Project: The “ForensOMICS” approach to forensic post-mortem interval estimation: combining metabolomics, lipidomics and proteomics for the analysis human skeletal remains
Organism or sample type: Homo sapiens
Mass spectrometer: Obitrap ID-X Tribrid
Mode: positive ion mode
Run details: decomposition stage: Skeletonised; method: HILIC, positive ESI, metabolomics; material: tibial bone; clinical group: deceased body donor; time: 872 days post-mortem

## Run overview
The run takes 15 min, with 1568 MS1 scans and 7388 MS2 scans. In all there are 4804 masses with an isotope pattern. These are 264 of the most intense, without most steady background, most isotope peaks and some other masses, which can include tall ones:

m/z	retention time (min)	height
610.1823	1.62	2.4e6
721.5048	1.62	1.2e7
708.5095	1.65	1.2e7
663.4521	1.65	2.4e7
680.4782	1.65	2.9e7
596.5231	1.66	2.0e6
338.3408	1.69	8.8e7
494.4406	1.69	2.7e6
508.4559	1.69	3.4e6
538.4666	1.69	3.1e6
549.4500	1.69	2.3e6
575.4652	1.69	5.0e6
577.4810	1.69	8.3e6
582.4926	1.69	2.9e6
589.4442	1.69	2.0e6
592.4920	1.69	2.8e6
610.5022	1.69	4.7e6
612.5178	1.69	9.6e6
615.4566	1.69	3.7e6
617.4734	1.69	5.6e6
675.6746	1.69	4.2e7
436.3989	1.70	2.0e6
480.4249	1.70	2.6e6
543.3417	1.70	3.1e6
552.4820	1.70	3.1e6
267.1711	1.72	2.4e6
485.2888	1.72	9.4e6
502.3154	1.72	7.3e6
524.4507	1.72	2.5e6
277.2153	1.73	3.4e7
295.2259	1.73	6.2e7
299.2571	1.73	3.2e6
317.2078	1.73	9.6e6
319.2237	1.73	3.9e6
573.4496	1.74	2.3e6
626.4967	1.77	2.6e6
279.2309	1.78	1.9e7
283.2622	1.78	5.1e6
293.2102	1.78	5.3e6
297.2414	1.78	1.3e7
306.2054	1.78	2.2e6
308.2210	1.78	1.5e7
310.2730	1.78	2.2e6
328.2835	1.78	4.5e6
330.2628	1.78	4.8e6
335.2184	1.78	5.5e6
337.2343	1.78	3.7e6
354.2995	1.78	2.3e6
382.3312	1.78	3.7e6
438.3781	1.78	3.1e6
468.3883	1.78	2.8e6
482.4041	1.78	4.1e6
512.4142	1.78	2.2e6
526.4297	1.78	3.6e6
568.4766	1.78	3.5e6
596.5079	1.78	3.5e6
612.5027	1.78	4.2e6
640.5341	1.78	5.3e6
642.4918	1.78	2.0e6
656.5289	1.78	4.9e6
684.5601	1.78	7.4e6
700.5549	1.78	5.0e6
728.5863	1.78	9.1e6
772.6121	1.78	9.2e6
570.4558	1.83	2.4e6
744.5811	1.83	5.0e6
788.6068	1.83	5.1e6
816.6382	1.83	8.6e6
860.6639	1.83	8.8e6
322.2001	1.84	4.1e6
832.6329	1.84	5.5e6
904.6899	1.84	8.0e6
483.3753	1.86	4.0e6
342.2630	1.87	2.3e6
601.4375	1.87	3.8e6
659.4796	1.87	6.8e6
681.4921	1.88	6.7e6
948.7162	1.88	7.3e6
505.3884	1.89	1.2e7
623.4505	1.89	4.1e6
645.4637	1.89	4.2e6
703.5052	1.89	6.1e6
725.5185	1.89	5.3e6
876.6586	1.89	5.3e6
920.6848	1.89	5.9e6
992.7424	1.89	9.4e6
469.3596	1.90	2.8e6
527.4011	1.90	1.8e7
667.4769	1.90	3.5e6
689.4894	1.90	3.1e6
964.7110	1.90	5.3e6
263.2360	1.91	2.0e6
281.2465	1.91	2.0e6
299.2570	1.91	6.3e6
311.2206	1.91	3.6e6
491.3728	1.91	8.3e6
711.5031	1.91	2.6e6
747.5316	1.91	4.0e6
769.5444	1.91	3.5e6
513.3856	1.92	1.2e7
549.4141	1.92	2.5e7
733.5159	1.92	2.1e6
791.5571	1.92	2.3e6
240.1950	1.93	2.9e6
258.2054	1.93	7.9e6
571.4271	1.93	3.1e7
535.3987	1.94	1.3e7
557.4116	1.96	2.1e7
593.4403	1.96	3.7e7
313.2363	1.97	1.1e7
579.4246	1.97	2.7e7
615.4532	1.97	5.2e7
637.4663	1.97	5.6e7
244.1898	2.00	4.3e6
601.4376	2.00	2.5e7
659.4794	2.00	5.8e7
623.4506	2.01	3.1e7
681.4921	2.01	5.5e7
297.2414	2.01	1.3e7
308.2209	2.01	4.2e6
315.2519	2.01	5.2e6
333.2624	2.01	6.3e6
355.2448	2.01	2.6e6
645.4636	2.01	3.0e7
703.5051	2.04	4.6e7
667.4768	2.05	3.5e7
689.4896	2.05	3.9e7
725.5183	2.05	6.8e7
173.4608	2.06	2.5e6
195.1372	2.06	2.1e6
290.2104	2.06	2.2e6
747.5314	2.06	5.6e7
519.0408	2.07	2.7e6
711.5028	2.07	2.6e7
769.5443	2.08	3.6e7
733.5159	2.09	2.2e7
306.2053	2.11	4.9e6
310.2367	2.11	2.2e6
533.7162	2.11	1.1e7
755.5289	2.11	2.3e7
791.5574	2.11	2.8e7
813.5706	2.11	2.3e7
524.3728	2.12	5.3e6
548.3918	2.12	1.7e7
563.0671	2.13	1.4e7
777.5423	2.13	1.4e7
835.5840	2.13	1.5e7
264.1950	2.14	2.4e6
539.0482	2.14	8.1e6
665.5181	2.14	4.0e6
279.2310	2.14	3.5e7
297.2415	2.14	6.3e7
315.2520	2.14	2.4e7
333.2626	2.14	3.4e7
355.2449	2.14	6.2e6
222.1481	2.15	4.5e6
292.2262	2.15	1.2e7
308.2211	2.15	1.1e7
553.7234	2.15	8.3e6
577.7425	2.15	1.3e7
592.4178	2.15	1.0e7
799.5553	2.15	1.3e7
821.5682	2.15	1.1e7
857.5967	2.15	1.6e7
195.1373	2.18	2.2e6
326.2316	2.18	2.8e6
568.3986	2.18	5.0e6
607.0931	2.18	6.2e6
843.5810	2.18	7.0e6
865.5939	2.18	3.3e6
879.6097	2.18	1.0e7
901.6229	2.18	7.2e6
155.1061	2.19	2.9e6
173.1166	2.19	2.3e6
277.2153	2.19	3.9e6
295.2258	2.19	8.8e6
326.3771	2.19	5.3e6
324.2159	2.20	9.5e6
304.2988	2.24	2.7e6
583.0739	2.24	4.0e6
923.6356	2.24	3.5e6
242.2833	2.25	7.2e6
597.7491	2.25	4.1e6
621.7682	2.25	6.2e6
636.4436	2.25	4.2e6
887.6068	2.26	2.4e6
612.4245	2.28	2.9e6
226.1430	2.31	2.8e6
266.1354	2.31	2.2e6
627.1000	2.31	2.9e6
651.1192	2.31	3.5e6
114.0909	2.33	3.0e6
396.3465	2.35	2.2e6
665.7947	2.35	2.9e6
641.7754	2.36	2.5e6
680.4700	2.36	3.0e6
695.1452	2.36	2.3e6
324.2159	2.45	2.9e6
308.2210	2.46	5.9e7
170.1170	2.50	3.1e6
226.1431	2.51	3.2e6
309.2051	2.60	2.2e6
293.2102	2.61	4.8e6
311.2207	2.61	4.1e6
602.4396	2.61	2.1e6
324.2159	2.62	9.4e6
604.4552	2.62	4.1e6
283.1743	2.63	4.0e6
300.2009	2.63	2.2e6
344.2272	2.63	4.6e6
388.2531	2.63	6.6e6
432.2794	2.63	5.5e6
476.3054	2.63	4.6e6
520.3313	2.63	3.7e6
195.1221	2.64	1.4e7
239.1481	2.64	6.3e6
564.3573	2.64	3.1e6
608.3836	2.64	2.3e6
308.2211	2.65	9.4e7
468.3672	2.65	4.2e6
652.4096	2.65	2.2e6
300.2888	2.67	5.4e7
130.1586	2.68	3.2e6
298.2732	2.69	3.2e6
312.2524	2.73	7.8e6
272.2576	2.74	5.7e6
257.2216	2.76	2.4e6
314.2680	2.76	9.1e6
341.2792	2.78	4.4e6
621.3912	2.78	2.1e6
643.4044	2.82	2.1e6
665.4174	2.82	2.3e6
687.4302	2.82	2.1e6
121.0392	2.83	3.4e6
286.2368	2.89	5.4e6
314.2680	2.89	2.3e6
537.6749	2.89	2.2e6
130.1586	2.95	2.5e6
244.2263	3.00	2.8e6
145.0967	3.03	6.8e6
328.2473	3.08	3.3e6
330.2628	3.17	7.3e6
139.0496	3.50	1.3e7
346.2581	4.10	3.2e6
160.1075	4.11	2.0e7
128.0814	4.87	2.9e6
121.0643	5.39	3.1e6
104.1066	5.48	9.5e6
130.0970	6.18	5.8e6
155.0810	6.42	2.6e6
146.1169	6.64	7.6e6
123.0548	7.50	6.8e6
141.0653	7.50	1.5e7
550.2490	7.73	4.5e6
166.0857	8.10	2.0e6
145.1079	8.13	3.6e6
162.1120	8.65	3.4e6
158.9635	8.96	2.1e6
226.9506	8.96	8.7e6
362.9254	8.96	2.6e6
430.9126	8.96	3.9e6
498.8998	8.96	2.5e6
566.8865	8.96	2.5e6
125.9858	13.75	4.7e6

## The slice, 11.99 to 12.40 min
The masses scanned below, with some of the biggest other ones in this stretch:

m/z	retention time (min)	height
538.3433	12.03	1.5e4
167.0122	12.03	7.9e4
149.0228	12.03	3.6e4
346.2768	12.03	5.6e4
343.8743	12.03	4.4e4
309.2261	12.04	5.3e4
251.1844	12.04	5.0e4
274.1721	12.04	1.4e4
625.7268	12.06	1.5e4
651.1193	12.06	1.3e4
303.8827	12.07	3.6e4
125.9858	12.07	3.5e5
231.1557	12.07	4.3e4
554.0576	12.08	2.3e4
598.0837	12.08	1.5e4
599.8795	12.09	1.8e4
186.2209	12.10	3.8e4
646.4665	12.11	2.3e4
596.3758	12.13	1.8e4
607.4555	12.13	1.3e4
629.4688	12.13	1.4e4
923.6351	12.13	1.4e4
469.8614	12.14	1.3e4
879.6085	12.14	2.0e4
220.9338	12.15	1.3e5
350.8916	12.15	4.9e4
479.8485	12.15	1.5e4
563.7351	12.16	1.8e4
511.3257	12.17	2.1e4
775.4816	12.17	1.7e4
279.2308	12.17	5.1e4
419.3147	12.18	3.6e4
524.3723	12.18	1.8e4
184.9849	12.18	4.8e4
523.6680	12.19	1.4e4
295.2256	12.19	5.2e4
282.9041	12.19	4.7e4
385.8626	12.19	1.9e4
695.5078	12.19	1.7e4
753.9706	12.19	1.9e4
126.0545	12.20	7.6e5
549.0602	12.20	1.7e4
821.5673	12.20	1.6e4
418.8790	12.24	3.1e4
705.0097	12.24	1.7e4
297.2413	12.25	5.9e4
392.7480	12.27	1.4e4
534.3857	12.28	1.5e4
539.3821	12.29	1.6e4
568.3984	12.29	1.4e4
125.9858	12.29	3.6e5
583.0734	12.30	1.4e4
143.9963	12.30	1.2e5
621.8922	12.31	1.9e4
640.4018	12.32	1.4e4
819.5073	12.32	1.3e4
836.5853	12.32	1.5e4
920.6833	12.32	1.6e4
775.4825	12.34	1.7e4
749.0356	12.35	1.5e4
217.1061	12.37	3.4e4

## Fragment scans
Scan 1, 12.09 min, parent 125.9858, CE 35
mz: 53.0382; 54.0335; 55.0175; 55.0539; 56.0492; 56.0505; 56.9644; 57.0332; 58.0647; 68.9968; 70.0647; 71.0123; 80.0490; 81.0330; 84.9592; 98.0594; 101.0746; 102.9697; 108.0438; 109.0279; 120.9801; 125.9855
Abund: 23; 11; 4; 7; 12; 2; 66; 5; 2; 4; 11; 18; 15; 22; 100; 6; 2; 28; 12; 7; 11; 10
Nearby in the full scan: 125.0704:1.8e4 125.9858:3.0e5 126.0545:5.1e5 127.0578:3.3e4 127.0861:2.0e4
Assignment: Likely calcium adduct ion: CaC3H4NO2+. The spectrum may be mixed.

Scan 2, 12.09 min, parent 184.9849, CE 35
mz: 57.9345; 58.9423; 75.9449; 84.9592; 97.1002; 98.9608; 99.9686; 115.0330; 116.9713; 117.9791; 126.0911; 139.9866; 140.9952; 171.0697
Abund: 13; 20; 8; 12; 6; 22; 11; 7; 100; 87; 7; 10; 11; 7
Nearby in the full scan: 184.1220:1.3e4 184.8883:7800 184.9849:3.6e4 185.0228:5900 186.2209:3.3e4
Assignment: Reads as inorganic or metal-containing ion.

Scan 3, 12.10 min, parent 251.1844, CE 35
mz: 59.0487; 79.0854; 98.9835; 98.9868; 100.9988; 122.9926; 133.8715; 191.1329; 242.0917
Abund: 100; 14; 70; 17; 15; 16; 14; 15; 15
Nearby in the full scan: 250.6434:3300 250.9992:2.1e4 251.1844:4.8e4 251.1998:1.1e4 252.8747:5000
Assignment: The ion is C12H27O5+. A better scan would help confirm this. Much of the strong signal is not assigned to this ion.

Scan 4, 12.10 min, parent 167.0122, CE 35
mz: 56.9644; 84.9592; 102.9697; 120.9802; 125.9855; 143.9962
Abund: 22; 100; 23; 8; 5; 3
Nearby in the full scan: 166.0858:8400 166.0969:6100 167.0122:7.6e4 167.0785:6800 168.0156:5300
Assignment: Likely calcium adduct ion: CaC5H7N2O2+.

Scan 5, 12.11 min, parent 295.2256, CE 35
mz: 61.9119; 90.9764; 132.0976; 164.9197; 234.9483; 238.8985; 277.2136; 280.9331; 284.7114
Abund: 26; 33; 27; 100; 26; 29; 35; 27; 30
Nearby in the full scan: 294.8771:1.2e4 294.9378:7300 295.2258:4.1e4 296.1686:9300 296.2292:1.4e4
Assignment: Losses from the precursor: H2O to 277.2136. Best ion formula, uncertain: C18H31O3+. Much of the strong signal is not assigned to this ion.

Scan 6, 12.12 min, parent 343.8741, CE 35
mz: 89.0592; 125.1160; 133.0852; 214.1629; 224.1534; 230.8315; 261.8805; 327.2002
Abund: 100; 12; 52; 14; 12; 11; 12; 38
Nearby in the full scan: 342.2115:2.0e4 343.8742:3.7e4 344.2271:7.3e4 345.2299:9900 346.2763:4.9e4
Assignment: No formula scored well. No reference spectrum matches. The spectrum may be mixed.

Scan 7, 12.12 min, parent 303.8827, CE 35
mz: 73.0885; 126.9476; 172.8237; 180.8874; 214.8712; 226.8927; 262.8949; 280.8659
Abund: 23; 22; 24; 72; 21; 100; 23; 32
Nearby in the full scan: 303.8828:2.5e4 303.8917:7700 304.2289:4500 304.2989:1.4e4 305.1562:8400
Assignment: Reads as inorganic or metal-containing ion. The spectrum may be mixed.

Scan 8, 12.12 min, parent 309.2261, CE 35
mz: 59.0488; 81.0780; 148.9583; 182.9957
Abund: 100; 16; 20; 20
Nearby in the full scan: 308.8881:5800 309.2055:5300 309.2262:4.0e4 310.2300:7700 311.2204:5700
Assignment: [M+H]+ of C15H32O6; best candidate, uncertain: PPG (5), CC(O)COC(C)COC(C)COC(C)COC(C)CO.
Candidates for C15H32O6 [M+H]+, with the chance of each:
  PPG (5), CC(O)COC(C)COC(C)COC(C)COC(C)CO, p=60%
  something else, p=40%

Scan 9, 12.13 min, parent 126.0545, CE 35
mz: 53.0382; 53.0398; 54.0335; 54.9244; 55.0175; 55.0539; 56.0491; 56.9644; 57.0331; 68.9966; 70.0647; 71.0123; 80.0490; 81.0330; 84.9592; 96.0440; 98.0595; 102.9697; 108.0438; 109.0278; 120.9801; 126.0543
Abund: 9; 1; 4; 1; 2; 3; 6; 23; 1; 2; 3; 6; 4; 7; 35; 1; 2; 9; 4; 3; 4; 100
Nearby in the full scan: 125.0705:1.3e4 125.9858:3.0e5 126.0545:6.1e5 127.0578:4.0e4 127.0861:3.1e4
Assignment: Losses from the precursor: H2O to 108.0438, CH3NO to 81.0330, CH2O2 to 80.0490. Ion C6H8NO2+, likely [M+H]+ of C6H7NO2; structure open.

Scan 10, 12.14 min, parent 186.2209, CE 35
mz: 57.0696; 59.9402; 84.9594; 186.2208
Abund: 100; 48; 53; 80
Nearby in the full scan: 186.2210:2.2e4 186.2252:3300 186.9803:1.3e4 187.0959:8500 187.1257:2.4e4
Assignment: The ion is C12H28N+.

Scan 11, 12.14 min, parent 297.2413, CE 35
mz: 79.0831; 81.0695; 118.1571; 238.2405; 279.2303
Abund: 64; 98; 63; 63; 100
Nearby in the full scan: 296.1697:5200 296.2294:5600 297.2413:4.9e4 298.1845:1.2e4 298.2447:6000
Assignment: Losses from the precursor: H2O to 279.2303. Assigned ions: 279.2303 C18H31O2+, 81.0695 C6H9+. Ion C18H33O3+, likely [M+H]+ of C18H32O3; structure open.

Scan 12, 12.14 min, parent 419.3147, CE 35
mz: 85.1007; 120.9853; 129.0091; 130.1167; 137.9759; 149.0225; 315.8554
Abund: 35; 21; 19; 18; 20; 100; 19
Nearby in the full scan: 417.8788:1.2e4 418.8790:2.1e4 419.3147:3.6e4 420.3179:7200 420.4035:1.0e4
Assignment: Fragment formulas: 149.0225 C8H5O3+, 85.1007 C6H13+. Tentatively Diisononyl phthalate, CC(C)CCCCCCOC(=O)c1ccccc1C(=O)OCCCCCCC(C)C or a related isomer (C26H42O4, [M+H]+). Likely class: Benzene and substituted derivatives.

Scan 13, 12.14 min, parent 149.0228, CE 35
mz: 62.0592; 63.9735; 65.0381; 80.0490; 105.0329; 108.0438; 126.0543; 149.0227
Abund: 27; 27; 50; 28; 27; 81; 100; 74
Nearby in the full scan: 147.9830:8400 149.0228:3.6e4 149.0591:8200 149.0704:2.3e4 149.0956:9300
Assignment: Best ion formula, uncertain: C8H5O3+. Possibly formed in the source. Much of the strong signal is not assigned to this ion. The spectrum may be mixed.

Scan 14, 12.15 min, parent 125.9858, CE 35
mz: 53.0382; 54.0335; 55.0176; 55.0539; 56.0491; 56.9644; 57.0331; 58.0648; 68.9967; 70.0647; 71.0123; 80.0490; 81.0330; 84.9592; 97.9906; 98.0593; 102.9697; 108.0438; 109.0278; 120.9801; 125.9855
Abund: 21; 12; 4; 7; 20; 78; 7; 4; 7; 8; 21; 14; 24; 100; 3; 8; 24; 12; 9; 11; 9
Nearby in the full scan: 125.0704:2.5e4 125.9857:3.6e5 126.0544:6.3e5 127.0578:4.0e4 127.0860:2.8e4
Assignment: Likely calcium adduct ion: CaC3H4NO2+. The spectrum may be mixed.

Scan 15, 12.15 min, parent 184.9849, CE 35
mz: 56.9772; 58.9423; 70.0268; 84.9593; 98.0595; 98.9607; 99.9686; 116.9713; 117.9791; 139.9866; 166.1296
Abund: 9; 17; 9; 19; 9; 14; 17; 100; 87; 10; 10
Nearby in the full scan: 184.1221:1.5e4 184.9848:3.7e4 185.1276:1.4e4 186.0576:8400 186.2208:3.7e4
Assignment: Reads as inorganic or metal-containing ion.

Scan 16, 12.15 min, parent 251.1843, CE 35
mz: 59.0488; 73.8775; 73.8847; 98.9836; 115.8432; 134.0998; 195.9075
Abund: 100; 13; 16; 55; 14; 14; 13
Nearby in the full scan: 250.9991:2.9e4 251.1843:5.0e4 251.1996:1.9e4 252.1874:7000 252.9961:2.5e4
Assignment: The ion is C12H27O5+. A better scan would help confirm this. Much of the strong signal is not assigned to this ion.

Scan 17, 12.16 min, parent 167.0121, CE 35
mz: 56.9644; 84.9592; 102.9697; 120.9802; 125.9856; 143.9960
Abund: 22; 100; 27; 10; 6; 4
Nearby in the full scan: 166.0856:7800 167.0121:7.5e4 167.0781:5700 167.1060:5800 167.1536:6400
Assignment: Likely calcium adduct ion: CaC5H7N2O2+.

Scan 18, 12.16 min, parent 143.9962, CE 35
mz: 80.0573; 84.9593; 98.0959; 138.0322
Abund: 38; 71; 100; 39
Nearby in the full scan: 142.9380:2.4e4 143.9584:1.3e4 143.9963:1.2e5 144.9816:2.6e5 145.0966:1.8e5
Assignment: Reads as inorganic or metal-containing ion. A better scan would help confirm this.

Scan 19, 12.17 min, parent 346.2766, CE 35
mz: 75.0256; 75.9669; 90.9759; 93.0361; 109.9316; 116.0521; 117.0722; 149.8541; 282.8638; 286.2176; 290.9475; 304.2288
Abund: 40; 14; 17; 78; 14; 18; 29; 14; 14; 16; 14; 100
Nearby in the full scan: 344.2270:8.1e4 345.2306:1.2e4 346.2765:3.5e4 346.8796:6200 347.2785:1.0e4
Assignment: Losses from the precursor: C3H6 to 304.2288. Ranked ion formulas (unconfirmed): C19H40NO2S+ 0.14. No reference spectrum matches.

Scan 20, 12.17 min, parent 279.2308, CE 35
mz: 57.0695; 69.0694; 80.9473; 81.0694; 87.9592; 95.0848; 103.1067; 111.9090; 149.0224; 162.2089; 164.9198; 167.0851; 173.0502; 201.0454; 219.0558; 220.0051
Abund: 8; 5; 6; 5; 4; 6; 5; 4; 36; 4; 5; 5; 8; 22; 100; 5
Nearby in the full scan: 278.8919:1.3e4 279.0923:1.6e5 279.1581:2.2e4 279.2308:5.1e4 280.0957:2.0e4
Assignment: The ion is C18H31O2+. This ion alone may not settle the call. The spectrum may be mixed.

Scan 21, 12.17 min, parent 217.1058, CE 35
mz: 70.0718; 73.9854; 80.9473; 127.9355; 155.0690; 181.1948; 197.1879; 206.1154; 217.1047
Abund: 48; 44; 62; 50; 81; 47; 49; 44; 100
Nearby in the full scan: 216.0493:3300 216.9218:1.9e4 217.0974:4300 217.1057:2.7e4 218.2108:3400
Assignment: Best ion formula, uncertain: C10H17O5+. A better scan would help confirm this. Much of the strong signal is not assigned to this ion.

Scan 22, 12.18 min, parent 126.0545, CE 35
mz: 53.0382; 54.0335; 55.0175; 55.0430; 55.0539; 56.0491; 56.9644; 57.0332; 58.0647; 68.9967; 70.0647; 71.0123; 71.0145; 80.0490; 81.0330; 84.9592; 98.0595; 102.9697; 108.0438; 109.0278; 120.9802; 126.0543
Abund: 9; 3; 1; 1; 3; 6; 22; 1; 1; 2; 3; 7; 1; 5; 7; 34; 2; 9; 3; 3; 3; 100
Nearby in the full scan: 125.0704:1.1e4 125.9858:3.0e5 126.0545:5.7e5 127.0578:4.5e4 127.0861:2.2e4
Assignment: Losses from the precursor: H2O to 108.0438, CH3NO to 81.0330, CH2O2 to 80.0490. Fragments: 81.0330 C5H5O+, 71.0123 C3H3O2+, 56.0491 C3H6N+, 53.0382 C4H5+. Ion C6H8NO2+, likely [M+H]+ of C6H7NO2; structure open.

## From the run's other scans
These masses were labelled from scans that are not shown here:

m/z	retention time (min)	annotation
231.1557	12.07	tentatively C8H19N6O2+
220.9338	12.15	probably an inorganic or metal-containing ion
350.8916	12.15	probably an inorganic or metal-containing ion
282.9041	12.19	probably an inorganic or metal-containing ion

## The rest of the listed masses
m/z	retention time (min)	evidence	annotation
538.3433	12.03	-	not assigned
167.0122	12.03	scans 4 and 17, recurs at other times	probably a calcium adduct ion (perhaps background, or a peak's tail)
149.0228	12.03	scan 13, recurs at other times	tentatively C8H5O3+ (the spectrum may be mixed) (perhaps background, or a peak's tail)
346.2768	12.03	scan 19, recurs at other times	not assigned (perhaps background, or a peak's tail)
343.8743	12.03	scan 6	not assigned
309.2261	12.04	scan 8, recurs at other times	tentatively PPG (5), C15H32O6 [M+H]+, usually a lab contaminant (perhaps background, or a peak's tail)
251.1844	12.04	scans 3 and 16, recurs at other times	probably C12H27O5+ (the spectrum may be mixed) (perhaps background, or a peak's tail)
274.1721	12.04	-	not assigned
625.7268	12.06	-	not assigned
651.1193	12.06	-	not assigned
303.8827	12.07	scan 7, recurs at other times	probably an inorganic or metal-containing ion (perhaps background, or a peak's tail)
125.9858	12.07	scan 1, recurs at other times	probably a calcium adduct ion (perhaps background, or a peak's tail)
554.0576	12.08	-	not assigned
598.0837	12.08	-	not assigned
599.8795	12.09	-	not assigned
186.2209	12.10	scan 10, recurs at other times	probably C12H28N+ (perhaps background, or a peak's tail)
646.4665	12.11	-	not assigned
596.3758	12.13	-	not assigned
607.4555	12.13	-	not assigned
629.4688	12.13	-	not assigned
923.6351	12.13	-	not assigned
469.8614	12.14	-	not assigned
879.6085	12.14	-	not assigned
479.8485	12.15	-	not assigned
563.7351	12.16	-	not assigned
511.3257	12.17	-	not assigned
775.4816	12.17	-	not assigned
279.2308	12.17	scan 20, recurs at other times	probably C18H31O2+ (the spectrum may be mixed) (perhaps background, or a peak's tail)
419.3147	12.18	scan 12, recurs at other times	tentatively Diisononyl phthalate or an isomer, C26H42O4 [M+H]+, usually a lab contaminant (perhaps background, or a peak's tail)
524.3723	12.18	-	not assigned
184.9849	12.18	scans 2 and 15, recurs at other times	probably an inorganic or metal-containing ion (perhaps background, or a peak's tail)
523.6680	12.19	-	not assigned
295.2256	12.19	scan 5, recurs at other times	tentatively C18H31O3+ (the spectrum may be mixed) (perhaps background, or a peak's tail)
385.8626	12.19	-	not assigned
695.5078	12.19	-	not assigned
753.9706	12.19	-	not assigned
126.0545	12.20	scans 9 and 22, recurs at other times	probably C6H7NO2 [M+H]+ (perhaps background, or a peak's tail)
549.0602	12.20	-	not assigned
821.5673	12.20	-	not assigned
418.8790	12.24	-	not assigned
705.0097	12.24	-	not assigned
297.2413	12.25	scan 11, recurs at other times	probably C18H32O3 [M+H]+ (perhaps background, or a peak's tail)
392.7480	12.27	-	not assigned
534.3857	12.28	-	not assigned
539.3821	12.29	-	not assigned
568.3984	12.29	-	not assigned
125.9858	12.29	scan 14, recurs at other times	probably a calcium adduct ion (perhaps background, or a peak's tail)
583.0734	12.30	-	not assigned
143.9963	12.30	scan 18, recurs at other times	probably an inorganic or metal-containing ion (perhaps background, or a peak's tail)
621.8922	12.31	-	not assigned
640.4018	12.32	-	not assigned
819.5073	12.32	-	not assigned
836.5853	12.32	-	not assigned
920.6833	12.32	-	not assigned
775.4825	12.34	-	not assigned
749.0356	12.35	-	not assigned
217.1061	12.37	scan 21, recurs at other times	tentatively C10H17O5+ (the spectrum may be mixed) (perhaps background, or a peak's tail)